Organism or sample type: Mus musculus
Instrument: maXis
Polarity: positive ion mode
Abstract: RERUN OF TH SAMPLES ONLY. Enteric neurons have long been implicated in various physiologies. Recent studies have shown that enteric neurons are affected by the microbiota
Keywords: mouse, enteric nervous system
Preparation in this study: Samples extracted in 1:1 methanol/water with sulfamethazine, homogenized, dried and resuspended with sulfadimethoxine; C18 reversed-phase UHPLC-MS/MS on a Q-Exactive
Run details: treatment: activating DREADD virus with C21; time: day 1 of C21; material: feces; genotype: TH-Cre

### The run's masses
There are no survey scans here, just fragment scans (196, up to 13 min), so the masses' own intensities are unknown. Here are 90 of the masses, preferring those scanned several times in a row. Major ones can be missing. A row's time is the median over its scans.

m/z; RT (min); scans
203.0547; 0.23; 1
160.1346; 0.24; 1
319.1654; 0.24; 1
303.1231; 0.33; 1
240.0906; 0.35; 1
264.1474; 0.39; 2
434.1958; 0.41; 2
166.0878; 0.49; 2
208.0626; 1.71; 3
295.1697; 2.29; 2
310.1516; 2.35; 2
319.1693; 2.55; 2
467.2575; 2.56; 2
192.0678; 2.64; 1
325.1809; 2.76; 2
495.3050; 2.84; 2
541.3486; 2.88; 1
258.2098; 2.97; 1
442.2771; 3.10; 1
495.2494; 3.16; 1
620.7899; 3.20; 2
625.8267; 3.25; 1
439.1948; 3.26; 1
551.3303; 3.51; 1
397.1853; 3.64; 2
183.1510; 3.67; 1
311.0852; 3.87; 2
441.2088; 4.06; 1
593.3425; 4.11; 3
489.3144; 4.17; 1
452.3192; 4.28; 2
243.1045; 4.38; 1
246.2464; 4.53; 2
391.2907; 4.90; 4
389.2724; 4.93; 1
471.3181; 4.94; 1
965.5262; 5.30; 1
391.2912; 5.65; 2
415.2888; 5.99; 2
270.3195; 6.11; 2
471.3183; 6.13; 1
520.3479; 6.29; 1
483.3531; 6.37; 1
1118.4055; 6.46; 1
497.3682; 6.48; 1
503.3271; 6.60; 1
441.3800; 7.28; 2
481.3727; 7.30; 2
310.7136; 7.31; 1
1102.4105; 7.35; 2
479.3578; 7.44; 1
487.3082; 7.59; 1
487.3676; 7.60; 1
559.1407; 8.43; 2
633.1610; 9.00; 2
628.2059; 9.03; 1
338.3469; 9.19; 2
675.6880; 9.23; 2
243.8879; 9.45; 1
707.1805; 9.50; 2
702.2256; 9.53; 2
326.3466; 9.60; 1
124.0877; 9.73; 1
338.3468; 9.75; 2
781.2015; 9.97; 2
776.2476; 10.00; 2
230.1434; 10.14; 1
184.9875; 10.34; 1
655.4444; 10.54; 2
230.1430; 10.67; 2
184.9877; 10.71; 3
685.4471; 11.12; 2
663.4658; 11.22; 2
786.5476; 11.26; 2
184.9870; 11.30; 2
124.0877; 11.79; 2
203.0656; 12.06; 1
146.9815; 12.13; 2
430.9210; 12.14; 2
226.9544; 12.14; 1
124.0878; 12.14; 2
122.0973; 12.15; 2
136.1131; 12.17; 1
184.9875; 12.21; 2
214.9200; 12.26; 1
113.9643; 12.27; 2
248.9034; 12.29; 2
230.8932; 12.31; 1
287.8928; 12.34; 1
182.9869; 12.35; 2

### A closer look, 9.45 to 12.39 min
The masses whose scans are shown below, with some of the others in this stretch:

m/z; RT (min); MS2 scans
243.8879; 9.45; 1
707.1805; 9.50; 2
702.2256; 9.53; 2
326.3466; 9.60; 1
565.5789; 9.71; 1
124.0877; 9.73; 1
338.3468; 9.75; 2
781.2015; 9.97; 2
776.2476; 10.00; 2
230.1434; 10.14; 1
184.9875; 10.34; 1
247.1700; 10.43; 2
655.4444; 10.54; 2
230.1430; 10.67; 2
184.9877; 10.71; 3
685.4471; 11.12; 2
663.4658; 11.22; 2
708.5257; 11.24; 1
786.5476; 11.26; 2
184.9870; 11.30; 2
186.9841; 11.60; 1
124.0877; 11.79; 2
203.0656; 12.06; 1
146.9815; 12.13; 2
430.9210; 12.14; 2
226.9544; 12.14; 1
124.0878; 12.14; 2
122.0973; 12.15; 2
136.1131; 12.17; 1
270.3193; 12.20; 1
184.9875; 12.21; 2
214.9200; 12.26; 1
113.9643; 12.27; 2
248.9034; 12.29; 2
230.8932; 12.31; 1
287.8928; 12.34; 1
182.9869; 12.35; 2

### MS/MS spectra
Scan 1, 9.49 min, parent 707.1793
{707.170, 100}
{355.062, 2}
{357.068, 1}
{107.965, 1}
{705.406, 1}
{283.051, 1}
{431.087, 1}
Best ion formula, uncertain: C30H36NaO18+. Estimated probability 0.66.

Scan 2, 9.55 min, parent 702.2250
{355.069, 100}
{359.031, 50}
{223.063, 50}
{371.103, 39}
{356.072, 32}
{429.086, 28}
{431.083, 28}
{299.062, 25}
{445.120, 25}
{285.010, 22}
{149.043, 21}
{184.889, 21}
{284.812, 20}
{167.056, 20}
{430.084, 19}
Likely siloxane background ion. Estimated probability 0.95.

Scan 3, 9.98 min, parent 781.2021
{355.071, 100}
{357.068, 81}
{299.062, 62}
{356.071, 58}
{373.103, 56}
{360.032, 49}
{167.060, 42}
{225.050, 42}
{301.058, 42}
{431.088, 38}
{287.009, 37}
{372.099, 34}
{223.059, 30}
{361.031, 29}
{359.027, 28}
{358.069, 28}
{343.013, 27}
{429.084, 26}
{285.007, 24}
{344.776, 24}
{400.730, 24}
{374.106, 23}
Likely siloxane background ion. This scan alone may not settle the call. Estimated probability 0.93.

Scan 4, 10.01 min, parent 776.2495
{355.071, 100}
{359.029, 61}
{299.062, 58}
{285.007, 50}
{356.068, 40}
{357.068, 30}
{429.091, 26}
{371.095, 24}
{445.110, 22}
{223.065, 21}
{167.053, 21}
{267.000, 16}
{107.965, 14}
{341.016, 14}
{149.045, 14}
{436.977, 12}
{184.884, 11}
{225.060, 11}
Likely siloxane background ion. Estimated probability 0.95.

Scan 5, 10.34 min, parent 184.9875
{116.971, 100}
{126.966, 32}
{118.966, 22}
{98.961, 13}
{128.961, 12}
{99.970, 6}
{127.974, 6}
Likely inorganic or metal-containing ion. Estimated probability 0.80.

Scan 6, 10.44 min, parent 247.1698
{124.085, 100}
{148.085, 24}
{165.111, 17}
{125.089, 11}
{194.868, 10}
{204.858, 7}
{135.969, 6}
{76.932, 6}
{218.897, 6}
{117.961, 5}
Best ion formula, uncertain: C12H19N6+. Estimated probability 0.74.
Assigned peaks:
124.085 C6H10N3+ loss of C6H9N3
148.085 C8H10N3+ loss of C4H9N3
165.111 C8H13N4+ loss of C4H6N2

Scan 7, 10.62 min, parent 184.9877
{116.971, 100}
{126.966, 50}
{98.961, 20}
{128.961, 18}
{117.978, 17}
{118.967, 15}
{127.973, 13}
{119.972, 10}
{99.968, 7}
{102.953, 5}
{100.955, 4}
Likely inorganic or metal-containing ion. Estimated probability 0.80.

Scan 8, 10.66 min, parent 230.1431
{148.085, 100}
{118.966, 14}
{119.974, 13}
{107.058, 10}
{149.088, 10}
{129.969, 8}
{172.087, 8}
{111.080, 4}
Best ion formula, uncertain: C12H16N5+. Estimated probability 0.59.
Assigned peaks:
107.058 C6H7N2+ loss of C6H9N3
148.085 C8H10N3+ loss of C4H6N2
172.087 C10H10N3+ loss of C2H6N2

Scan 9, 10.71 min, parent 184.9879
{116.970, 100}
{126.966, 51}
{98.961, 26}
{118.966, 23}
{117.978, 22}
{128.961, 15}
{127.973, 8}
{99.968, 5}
Likely inorganic or metal-containing ion. Estimated probability 0.80.

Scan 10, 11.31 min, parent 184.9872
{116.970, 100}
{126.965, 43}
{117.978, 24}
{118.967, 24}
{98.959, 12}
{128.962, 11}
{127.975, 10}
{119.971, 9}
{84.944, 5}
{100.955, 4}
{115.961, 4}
Likely inorganic or metal-containing ion. Estimated probability 0.80.

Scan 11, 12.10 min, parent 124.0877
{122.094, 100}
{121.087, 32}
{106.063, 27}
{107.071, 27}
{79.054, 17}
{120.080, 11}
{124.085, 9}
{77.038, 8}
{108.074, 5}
Best ion formula, uncertain: C6H10N3+. This scan alone may not settle the call. Some main peaks are unassigned, so the spectrum may be mixed.

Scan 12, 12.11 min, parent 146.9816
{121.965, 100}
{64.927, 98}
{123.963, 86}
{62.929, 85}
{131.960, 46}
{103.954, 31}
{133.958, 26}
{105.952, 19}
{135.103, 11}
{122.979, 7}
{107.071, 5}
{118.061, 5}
Likely inorganic or metal-containing ion. Estimated probability 0.80.

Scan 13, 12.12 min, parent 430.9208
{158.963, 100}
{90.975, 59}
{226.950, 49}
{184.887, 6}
Likely inorganic or metal-containing ion. Estimated probability 0.80.

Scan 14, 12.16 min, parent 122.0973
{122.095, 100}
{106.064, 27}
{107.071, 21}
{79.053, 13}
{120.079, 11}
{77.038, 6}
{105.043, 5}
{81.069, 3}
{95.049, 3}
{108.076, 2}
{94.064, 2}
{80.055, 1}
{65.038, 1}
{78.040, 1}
C8H12N+; most likely C8H11N as [M+H]+. No structure assigned. Estimated probability 0.89.
Assigned peaks:
65.038 C5H5+ loss of C3H7N
77.038 C6H5+ loss of C2H7N
79.053 C6H7+ loss of C2H5N
81.069 C6H9+ loss of C2H3N
94.064 C6H8N+ loss of C2H4
106.064 C7H8N+ loss of CH4
122.095 C8H12N+ precursor
Structure candidates for C8H11N [M+H]+, most likely first:
2,4,6-Trimethylpyridine, Cc1cc(C)nc(C)c1, p=0.21
3,5-Xylidine, Cc1cc(C)cc(N)c1, p=0.04
2,3-Xylidine, Cc1cccc(N)c1C, p=0.03
2,4-Dimethylaniline, Cc1ccc(N)c(C)c1, p=0.03
none of these, p=0.69

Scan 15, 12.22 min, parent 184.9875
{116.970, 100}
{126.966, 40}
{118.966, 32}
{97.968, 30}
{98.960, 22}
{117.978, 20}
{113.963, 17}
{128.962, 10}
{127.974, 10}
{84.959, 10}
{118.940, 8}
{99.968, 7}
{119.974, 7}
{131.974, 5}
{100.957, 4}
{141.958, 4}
Likely inorganic or metal-containing ion. Estimated probability 0.80.

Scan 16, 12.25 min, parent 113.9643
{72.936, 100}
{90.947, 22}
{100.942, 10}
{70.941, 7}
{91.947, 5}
Likely inorganic or metal-containing ion. Estimated probability 0.80.

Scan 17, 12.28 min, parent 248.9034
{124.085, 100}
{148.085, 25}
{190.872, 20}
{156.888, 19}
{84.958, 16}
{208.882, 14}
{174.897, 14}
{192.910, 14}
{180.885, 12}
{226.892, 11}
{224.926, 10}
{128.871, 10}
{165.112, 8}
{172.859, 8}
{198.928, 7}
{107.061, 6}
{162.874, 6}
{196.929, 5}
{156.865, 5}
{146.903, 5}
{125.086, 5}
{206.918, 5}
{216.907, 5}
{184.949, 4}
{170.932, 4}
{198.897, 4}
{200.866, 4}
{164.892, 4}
Likely inorganic or metal-containing ion. Estimated probability 0.80.

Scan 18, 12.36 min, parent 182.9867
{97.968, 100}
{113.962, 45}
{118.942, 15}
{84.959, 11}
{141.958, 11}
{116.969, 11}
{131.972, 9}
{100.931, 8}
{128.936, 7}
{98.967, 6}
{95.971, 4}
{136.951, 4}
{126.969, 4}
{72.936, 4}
Likely inorganic or metal-containing ion. Estimated probability 0.80.

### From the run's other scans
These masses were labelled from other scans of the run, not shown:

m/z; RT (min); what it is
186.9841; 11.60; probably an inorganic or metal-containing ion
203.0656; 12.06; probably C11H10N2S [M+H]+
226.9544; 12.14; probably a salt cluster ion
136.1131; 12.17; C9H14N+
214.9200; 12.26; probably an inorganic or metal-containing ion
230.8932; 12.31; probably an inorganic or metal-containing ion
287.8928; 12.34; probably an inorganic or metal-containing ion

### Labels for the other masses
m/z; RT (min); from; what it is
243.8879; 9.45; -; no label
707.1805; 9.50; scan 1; tentatively C30H36NaO18+
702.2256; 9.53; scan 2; probably a siloxane background ion
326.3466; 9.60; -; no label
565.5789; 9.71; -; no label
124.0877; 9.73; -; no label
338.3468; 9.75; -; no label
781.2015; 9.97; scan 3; probably a siloxane background ion
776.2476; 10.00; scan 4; probably a siloxane background ion
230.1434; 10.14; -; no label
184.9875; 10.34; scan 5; probably an inorganic or metal-containing ion
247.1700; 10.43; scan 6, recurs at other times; tentatively C12H19N6+ (perhaps background, or a peak's tail)
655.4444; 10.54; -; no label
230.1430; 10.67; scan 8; tentatively C12H16N5+
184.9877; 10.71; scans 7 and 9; probably an inorganic or metal-containing ion
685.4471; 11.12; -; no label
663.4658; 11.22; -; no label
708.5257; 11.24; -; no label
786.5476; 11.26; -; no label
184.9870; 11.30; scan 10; probably an inorganic or metal-containing ion
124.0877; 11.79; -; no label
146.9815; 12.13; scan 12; probably an inorganic or metal-containing ion
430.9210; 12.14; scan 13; probably an inorganic or metal-containing ion
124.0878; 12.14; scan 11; tentatively C6H10N3+ (the spectrum may be mixed)
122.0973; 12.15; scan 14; probably C8H11N [M+H]+
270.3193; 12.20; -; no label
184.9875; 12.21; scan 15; probably an inorganic or metal-containing ion
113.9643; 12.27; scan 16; probably an inorganic or metal-containing ion
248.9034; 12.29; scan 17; probably an inorganic or metal-containing ion
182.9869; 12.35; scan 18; probably an inorganic or metal-containing ion